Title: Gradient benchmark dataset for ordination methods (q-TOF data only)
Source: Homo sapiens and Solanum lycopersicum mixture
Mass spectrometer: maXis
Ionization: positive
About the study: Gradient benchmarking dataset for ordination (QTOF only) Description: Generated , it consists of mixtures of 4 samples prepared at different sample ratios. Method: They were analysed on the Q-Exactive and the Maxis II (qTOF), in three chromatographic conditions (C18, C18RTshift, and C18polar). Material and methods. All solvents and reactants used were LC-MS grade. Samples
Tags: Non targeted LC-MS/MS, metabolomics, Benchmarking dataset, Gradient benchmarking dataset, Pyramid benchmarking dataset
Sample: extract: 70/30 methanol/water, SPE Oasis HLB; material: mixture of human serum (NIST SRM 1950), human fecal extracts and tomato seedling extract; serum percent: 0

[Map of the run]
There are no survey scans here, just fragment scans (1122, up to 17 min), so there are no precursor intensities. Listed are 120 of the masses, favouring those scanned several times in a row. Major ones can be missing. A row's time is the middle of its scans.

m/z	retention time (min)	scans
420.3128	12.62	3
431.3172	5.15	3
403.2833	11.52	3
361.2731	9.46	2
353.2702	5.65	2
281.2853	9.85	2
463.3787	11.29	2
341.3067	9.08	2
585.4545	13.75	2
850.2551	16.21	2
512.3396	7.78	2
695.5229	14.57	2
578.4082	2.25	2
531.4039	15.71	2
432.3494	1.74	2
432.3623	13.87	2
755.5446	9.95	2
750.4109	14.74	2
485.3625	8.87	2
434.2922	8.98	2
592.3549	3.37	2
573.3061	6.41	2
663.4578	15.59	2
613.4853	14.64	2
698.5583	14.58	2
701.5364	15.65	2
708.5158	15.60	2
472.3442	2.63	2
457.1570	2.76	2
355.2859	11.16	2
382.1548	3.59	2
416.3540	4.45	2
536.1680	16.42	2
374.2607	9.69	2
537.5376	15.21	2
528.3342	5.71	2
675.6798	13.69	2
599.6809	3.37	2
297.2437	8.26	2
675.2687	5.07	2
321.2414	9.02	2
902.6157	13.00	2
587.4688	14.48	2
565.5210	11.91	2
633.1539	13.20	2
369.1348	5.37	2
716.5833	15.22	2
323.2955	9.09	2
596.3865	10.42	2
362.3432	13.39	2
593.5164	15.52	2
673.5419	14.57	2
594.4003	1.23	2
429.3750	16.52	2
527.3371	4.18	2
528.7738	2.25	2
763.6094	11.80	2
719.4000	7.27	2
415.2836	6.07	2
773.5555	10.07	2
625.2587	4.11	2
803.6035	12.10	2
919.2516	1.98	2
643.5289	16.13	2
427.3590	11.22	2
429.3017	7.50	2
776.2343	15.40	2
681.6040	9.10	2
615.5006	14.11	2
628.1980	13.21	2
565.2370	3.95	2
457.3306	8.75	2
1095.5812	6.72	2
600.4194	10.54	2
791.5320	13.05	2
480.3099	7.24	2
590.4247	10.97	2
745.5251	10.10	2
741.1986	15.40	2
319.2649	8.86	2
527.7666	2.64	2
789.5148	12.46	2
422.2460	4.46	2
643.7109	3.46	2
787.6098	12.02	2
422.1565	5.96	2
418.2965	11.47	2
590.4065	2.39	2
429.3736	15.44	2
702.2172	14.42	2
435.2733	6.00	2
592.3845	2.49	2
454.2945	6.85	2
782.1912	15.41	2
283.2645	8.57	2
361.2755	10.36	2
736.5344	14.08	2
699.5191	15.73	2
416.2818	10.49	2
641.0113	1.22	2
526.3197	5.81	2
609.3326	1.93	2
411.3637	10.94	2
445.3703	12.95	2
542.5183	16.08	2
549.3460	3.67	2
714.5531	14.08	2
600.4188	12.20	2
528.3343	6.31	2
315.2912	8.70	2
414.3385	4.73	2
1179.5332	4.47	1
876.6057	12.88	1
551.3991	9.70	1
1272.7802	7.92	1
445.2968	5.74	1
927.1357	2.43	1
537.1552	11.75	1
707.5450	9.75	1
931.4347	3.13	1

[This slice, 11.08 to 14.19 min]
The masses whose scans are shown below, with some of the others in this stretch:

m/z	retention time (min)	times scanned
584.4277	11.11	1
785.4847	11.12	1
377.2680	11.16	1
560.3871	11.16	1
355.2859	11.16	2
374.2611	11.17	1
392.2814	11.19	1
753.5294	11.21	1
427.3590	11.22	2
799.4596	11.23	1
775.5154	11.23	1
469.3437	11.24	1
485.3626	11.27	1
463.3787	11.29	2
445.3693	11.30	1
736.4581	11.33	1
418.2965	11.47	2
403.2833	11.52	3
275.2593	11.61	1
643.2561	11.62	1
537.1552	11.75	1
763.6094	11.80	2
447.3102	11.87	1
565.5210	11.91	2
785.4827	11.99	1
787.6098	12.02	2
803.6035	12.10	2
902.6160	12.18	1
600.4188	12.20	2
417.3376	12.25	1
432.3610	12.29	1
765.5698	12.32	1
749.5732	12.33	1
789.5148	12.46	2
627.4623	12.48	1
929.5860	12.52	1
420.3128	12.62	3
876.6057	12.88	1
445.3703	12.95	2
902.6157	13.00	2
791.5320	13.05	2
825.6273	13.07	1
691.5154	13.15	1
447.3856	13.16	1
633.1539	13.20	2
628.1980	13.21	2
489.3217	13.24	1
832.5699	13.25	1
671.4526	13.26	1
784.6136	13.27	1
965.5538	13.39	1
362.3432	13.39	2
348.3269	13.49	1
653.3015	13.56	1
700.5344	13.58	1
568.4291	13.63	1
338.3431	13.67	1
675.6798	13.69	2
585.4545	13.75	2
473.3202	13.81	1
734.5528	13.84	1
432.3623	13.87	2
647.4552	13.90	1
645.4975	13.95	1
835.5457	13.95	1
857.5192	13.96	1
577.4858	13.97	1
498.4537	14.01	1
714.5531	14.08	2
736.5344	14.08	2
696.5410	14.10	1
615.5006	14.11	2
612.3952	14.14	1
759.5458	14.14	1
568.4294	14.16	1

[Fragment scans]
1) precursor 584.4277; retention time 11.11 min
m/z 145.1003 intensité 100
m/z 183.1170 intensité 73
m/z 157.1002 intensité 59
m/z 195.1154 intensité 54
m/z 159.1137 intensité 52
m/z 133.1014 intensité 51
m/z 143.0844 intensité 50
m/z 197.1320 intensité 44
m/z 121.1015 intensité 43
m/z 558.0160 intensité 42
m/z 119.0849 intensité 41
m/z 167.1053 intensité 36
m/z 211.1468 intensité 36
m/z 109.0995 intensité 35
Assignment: Low-mass fragments fit 133.1014 C10H13+, 121.1015 C9H13+, 119.0849 C9H11+. Formula: undetermined. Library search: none.

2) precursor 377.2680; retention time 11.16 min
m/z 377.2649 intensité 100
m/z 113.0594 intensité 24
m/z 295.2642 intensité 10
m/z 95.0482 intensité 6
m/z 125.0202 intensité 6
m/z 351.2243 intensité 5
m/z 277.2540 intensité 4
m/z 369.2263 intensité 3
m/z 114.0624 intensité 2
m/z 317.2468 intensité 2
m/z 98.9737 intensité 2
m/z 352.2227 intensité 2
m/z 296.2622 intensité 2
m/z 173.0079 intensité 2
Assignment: Ion formula probably C21H38NaO4+. Confidence 0.66.
Fragment ions: 113.0594 C6H9O2+ | 125.0202 C4H6NaO3+ | 277.2540 C19H33O+ | 295.2642 C19H35O2+ | 377.2649 C21H38NaO4+ (precursor)

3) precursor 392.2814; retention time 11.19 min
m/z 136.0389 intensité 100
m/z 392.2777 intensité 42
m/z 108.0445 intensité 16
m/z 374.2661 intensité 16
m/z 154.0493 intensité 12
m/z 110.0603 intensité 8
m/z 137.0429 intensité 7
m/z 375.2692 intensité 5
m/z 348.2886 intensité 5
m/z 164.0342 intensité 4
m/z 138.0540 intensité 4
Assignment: [M+H]+ of C23H37NO4; probably 5-(hexadecanoylamino)-2-hydroxybenzoic acid, CCCCCCCCCCCCCCCC(=O)Nc1ccc(O)c(C(=O)O)c1 or a near isomer. Confidence 0.75. Likely class: Benzene and substituted derivatives.
Fragment ions: 108.0445 C6H6NO+ | 110.0603 C6H8NO+ | 136.0389 C7H6NO2+ | 154.0493 C7H8NO3+ | 348.2886 C22H38NO2+ | 392.2777 C23H38NO4+ (precursor)

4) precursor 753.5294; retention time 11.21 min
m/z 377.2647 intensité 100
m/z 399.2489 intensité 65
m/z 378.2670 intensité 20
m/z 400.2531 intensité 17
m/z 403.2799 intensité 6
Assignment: Formula candidates: C41H73N2O10+ 0.11. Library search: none.

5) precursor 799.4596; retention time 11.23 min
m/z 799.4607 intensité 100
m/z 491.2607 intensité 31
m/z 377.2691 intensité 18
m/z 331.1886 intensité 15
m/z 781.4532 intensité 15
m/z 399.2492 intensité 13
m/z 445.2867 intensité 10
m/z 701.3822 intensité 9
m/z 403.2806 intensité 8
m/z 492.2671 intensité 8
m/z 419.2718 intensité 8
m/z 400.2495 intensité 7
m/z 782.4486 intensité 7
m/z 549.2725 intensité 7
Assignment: Ion formula probably C43H68NaO12+. This scan alone may not settle the call. Confidence 0.73.
Fragment ions: 331.1886 C18H28NaO4+ | 377.2691 C23H37O4+ | 399.2492 C23H36NaO4+ | 403.2806 C23H40NaO4+ | 491.2607 C25H40NaO8+ | 549.2725 C29H41O10+ | 781.4532 C43H66NaO11+ | 799.4607 C43H68NaO12+ (precursor)

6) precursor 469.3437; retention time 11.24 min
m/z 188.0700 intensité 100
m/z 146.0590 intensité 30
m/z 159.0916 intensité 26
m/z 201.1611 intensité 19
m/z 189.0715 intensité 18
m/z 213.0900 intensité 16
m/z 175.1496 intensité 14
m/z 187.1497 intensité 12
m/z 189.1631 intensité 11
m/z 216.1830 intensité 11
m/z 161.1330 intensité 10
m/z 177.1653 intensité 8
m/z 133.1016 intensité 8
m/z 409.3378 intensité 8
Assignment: Likely formula C29H44N2O3 ([M+H]+, ion C29H45N2O3+). Confidence 0.81. Likely class: Carboxylic acids and derivatives.
Fragment ions: 133.1016 C10H13+ | 159.0916 C10H11N2+ | 161.1330 C12H17+ | 188.0700 C11H10NO2+ | 189.1631 C14H21+ | 201.1611 C10H21N2O2+

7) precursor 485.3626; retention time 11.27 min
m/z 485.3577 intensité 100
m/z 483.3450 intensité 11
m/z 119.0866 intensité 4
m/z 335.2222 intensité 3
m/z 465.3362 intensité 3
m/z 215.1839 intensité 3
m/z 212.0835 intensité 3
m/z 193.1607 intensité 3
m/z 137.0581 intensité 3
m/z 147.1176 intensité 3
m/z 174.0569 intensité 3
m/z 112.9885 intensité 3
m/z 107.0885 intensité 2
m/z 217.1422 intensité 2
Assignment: Ion formula C29H50NaO4+; adduct and structure open. This ion alone may not settle the call.

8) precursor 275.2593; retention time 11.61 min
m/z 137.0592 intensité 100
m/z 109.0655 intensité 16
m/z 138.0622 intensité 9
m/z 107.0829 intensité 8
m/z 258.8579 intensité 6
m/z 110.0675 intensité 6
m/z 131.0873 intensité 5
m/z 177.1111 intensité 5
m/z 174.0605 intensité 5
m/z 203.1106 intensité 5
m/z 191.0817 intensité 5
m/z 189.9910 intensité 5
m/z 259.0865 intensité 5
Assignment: Formula candidates: C16H35O3+ 0.41. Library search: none.

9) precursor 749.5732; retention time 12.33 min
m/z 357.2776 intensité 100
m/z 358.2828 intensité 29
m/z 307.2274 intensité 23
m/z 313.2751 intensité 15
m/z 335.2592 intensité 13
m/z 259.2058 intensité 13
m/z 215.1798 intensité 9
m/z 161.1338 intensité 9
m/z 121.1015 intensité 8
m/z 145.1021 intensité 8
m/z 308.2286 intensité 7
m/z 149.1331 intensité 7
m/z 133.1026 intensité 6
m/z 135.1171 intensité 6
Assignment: Ion formula probably C48H77O6+. Confidence 0.55.
Fragment ions: 121.1015 C9H13+ | 135.1171 C10H15+ | 145.1021 C11H13+ | 149.1331 C11H17+ | 215.1798 C16H23+ | 259.2058 C18H27O+ | 307.2274 C19H31O3+ | 313.2751 C19H37O3+ | 335.2592 C21H35O3+ | 357.2776 C24H37O2+

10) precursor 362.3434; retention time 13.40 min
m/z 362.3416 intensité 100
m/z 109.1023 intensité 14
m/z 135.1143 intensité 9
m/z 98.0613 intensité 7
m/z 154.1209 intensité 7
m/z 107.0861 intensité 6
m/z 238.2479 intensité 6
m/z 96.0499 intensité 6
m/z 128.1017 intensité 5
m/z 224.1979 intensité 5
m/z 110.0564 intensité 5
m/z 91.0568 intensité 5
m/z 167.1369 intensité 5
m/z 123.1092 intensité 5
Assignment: Ion formula probably C24H44NO+.

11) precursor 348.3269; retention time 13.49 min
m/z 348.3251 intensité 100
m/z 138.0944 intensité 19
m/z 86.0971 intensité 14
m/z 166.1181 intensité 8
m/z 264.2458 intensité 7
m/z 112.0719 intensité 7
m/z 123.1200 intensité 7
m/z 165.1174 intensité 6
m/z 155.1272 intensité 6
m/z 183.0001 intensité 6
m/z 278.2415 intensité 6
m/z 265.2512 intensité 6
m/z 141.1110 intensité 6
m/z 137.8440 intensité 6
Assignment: Ion formula probably C23H42NO+.

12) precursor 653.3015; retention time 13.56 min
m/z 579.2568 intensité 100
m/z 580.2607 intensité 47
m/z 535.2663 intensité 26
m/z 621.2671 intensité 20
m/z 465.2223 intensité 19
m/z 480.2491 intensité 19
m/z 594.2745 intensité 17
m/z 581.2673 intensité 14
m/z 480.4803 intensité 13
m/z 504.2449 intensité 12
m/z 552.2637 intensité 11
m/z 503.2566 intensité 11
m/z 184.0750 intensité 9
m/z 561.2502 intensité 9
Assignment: Likely formula C37H40N4O7 ([M+H]+, ion C37H41N4O7+). Confidence 0.73.
Fragment ions: 184.0750 C12H10NO+ | 465.2223 C35H29O+ | 480.2491 C27H34N3O5+ | 504.2449 C36H30N3+ | 535.2663 C30H37N3O6+• | 552.2637 C34H36N2O5+• | 561.2502 C34H33N4O4+ | 581.2673 C35H37N2O6+ | 594.2745 C36H38N2O6+•

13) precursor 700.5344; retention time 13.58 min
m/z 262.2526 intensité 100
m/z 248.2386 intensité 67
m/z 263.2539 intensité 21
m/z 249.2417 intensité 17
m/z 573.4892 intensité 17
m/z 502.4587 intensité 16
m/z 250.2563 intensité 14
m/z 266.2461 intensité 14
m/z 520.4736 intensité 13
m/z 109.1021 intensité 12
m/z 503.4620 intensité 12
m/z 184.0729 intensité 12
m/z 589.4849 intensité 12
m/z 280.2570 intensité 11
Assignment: Likely the lipid HexCer 33:2;O3 (C39H73NO9, [M+H]+). Confidence 0.89.
Fragment ions: 109.1021 C8H13+ | 248.2386 C17H30N+ | 262.2526 C18H32N+ | 503.4620 C37H59+ | 520.4736 C33H62NO3+ | 573.4892 C37H65O4+ | 589.4849 C37H65O5+

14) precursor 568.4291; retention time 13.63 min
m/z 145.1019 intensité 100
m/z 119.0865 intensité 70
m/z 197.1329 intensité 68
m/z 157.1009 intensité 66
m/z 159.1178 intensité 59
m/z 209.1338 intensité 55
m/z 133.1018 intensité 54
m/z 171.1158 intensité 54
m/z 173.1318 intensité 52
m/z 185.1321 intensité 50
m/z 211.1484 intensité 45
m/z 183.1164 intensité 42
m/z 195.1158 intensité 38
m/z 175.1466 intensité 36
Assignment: Low-mass fragments fit 173.1318 C13H17+, 159.1178 C12H15+, 157.1009 C12H13+, 145.1019 C11H13+, 133.1018 C10H13+, 119.0865 C9H11+. Formula: undetermined. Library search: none.

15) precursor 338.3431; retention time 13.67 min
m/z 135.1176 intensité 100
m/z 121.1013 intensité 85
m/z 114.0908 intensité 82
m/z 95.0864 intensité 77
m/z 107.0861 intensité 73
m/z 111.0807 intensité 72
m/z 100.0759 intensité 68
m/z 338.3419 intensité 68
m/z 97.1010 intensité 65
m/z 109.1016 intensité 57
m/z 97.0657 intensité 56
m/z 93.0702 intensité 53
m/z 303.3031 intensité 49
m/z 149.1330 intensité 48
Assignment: [M+H]+ of C22H43NO. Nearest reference: FA 22:1 amide; the fit is partial. Double-bond position and branching are not determined. Compound class: fatty acid amide.
Fragment ions: 95.0864 C7H11+ | 97.1010 C7H13+ | 100.0759 C5H10NO+ | 107.0861 C8H11+ | 109.1016 C8H13+ | 114.0908 C6H12NO+ | 121.1013 C9H13+ | 135.1176 C10H15+ | 149.1330 C11H17+ | 338.3419 C22H44NO+ (precursor)

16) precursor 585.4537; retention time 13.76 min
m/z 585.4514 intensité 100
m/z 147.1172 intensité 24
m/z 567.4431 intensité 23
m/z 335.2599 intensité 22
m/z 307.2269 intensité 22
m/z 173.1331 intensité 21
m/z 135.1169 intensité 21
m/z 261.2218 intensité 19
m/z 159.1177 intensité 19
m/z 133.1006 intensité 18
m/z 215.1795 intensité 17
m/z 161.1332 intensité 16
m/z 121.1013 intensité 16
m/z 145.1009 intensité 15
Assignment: Ion formula C37H61O5+; adduct and structure open. Confidence 1.00. Likely class: Glycerolipids.
Fragment ions: 121.1013 C9H13+ | 133.1006 C10H13+ | 135.1169 C10H15+ | 145.1009 C11H13+ | 147.1172 C11H15+ | 159.1177 C12H15+ | 161.1332 C12H17+ | 173.1331 C13H17+ | 215.1795 C16H23+ | 261.2218 C18H29O+ | 307.2269 C19H31O3+ | 335.2599 C21H35O3+ | 567.4431 C37H59O4+ | 585.4514 C37H61O5+ (precursor)

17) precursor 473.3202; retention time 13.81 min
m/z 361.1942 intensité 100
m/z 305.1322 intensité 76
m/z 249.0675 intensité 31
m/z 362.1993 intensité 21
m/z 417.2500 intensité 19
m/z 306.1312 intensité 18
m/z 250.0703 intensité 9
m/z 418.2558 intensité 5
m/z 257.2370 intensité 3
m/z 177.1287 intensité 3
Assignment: Likely formula C29H45O3P ([M+H]+, ion C29H46O3P+). Confidence 0.93. Likely class: Benzene and substituted derivatives.
Structure candidates for C29H45O3P [M+H]+, most likely first: 25% CC(C)(C)c1ccc(OP(C)(=O)Oc2ccc(C(C)(C)C)cc2C(C)(C)C)c(C(C)(C)C)c1 | 14% bis(2,4-ditert-butylphenyl) methyl phosphite, COP(Oc1ccc(C(C)(C)C)cc1C(C)(C)C)Oc1ccc(C(C)(C)C)cc1C(C)(C)C | 11% Cc1cc(C(C)(C)C)c(OP(O)Oc2ccc(C(C)(C)C)cc2C(C)(C)C)c(C(C)(C)C)c1 | 50% something else
Fragment ions: 249.0675 C13H14O3P+ | 305.1322 C17H22O3P+ | 361.1942 C21H30O3P+

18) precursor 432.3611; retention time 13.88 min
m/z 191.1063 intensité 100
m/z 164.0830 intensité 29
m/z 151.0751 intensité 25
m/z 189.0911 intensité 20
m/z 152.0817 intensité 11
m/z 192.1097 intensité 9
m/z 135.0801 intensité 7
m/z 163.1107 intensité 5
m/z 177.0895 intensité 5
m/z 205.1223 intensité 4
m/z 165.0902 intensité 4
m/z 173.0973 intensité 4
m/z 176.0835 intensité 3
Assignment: Low-mass fragments fit 152.0817 C7H10N3O+. Formula candidates: C26H46N3O2+ 0.27. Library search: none.

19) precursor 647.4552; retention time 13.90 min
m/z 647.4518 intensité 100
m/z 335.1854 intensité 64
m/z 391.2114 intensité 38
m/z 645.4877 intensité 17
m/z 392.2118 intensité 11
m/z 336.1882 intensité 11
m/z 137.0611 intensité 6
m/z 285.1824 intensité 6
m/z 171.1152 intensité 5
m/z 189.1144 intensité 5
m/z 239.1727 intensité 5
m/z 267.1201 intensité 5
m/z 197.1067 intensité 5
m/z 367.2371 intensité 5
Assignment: Ion formula probably C36H64NaO8+. Confidence 0.60.
Fragment ions: 267.1201 C12H20NaO5+ | 285.1824 C17H26NaO2+ | 335.1854 C19H27O5+ | 391.2114 C20H32NaO6+ | 647.4518 C36H64NaO8+ (precursor)

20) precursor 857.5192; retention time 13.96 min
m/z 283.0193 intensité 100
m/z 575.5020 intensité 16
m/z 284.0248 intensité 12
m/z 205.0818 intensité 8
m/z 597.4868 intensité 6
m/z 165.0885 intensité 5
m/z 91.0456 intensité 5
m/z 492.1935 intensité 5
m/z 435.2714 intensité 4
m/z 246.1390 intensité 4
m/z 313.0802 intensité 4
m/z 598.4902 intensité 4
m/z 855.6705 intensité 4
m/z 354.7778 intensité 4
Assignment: Likely formula C43H79O13P ([M+Na]+, ion C43H79NaO13P+). Confidence 0.89. Likely class: Glycerophospholipids.
Fragment ions: 165.0885 C8H14NaO2+ | 283.0193 C6H13NaO9P+ | 313.0802 C12H19NaO6P+ | 435.2714 C23H40NaO6+

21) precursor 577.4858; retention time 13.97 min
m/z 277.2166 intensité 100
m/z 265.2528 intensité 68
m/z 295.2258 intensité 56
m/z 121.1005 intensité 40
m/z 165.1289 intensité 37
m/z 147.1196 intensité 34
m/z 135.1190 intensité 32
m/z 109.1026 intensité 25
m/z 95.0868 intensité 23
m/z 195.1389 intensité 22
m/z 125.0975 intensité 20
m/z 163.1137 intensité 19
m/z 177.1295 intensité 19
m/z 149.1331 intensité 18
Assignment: Ion formula probably C36H65O5+. Confidence 0.63.
Fragment ions: 121.1005 C9H13+ | 149.1331 C11H17+ | 195.1389 C12H19O2+ | 265.2528 C18H33O+ | 277.2166 C18H29O2+ | 295.2258 C18H31O3+

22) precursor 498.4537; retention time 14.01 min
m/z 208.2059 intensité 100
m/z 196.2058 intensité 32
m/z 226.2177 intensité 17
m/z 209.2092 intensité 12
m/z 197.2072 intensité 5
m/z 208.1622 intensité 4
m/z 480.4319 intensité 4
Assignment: Ion formula probably C30H60NO4+. This ion alone may not settle the call. Confidence 0.57.
Fragment ions: 196.2058 C13H26N+ | 208.2059 C14H26N+ | 226.2177 C14H28NO+

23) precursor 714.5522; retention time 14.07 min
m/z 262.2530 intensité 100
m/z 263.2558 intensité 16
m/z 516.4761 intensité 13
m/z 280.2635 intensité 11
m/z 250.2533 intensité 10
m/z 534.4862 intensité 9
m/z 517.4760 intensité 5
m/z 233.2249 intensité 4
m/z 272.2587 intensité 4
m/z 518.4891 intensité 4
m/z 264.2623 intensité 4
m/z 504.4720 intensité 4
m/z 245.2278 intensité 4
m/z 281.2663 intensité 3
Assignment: Likely formula C40H75NO9 ([M+H]+, ion C40H76NO9+). Confidence 0.99. Likely class: Sphingolipids.
Fragment ions: 250.2533 C17H32N+ | 262.2530 C18H32N+ | 272.2587 C16H34NO2+ | 280.2635 C18H34NO+ | 516.4761 C34H62NO2+ | 517.4760 C38H61+ | 534.4862 C34H64NO3+

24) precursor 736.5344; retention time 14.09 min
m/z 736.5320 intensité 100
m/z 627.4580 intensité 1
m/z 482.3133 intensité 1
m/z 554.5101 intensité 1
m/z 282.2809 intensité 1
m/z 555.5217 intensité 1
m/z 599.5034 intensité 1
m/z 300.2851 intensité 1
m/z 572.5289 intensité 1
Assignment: Comes out with scan 23, and the two masses fit one molecule, C40H75NO9, as [M+H]+ there and [M+Na]+ here. Tentatively the lipid HexCer 34:2;O3 (C40H75NO9, [M+Na]+). Confidence 0.59.
Fragment ions: 282.2809 C18H36NO+ | 482.3133 C26H44NO7+ | 736.5320 C40H75NNaO9+ (precursor)

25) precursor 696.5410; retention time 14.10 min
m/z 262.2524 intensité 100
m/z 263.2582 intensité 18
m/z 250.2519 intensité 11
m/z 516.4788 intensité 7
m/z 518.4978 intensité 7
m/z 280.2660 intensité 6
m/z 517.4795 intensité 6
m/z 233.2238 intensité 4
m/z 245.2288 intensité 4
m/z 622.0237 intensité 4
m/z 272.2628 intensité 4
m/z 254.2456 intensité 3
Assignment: Appears at about the same time as scan 23, and the two masses fit one molecule, C40H75NO9, as [M+H]+ there and [M+H-H2O]+ here. That would make the ion C40H74NO8+.
Fragment ions: 250.2519 C17H32N+ | 262.2524 C18H32N+ | 516.4788 C34H62NO2+ | 517.4795 C38H61+

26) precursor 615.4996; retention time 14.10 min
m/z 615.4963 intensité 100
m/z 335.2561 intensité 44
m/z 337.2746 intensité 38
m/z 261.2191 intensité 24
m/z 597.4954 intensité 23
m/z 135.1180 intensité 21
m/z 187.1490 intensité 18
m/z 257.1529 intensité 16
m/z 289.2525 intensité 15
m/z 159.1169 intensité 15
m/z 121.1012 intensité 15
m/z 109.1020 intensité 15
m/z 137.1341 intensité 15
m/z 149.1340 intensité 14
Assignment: Ion formula C39H67O5+; adduct and structure open.

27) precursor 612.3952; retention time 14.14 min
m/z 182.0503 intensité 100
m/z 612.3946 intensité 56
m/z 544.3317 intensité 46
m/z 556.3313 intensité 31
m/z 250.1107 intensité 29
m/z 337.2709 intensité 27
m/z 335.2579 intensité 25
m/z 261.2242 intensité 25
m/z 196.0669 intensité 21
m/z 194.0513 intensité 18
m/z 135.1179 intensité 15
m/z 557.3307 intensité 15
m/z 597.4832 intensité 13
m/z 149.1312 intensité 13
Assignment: Neutral losses: C4H8 to 556.3313, C5H8 to 544.3317. Formula: undetermined. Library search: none.

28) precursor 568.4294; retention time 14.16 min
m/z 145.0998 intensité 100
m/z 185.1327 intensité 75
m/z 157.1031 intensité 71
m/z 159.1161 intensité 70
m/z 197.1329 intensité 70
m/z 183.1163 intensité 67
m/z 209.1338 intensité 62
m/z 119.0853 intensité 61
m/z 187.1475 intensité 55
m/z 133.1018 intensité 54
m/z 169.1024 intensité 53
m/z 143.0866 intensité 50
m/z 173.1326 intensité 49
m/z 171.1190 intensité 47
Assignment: Ion formula probably C40H55O2+. What was isolated is the M+1 isotope of that ion. Confidence 0.75.

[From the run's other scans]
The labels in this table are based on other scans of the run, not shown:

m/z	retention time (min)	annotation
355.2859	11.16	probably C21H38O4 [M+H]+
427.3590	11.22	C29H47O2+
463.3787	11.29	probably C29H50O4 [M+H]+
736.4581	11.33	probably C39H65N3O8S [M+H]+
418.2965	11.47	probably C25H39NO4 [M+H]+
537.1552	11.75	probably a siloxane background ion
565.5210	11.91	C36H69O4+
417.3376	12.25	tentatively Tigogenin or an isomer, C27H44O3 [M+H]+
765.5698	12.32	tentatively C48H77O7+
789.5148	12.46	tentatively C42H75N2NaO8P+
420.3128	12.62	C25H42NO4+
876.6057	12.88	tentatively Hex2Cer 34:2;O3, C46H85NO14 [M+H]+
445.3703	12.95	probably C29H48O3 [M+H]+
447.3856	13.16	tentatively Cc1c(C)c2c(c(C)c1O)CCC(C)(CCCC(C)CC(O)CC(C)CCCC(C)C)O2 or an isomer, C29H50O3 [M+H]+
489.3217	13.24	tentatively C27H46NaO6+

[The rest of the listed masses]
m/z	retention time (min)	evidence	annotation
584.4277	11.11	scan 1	not assigned
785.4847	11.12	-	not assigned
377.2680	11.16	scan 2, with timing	probably [M+Na]+ of the molecule that gives 355.2859 (C21H38O4)
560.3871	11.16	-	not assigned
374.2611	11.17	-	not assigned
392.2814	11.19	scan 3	likely 5-(hexadecanoylamino)-2-hydroxybenzoic acid or an isomer, C23H37NO4 [M+H]+
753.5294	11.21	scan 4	not assigned
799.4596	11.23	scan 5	tentatively C43H68NaO12+
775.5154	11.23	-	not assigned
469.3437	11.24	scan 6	probably C29H44N2O3 [M+H]+
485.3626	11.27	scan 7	probably C29H50NaO4+
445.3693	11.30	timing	probably [M+H-H2O]+ of the molecule that gives 463.3787 (C29H50O4)
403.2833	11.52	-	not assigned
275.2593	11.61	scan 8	not assigned
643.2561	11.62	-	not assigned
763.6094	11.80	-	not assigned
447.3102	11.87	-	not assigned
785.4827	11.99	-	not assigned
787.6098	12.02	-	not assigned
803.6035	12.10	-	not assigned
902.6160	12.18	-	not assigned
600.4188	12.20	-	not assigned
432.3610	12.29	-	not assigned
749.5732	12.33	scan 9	tentatively C48H77O6+
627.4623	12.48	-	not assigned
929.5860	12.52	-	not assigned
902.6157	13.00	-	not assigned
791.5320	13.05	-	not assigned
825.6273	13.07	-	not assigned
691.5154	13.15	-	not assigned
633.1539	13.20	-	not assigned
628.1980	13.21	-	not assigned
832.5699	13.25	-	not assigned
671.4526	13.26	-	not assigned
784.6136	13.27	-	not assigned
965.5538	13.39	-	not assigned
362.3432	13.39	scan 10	tentatively C24H44NO+
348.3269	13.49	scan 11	tentatively C23H42NO+
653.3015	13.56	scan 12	probably C37H40N4O7 [M+H]+
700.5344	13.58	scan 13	likely HexCer 33:2;O3, C39H73NO9 [M+H]+
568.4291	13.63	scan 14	not assigned
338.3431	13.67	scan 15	tentatively FA 22:1 amide or an isomer, C22H43NO [M+H]+, usually a lab contaminant
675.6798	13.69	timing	probably [2M+H]+ of the molecule that gives 338.3431 (tentatively FA 22:1 amide or an isomer), usually a lab contaminant
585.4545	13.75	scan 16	C37H61O5+
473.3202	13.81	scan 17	probably C29H45O3P [M+H]+
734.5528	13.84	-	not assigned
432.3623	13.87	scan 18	not assigned
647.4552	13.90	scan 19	tentatively C36H64NaO8+
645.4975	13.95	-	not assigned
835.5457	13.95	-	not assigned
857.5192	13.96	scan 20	probably C43H79O13P [M+Na]+
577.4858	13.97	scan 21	tentatively C36H65O5+
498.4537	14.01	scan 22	tentatively C30H60NO4+
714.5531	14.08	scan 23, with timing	probably [M+H]+ of the molecule that gives 736.5344 (tentatively HexCer 34:2;O3)
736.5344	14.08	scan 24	tentatively HexCer 34:2;O3, C40H75NO9 [M+Na]+
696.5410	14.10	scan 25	probably C40H73NO8 [M+H]+
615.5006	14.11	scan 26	probably C39H67O5+
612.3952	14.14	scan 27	not assigned
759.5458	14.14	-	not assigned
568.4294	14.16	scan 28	perhaps an isotope peak of C40H55O2+

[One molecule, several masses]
- At 11.16 min, 2 masses probably come from one molecule, C21H38O4: 355.2859 [M+H]+ and 377.2680 [M+Na]+.
- At 11.29 min, 2 masses probably come from one molecule, C29H50O4: 463.3787 [M+H]+ and 445.3693 [M+H-H2O]+.
- At 13.67 min, 2 masses probably come from one molecule, tentatively FA 22:1 amide or an isomer (C22H43NO), usually a lab contaminant: 338.3431 [M+H]+ and 675.6798 [2M+H]+.
- At 14.08 min, 2 masses probably come from one molecule, tentatively HexCer 34:2;O3 (C40H75NO9): 736.5344 [M+Na]+ and 714.5531 [M+H]+.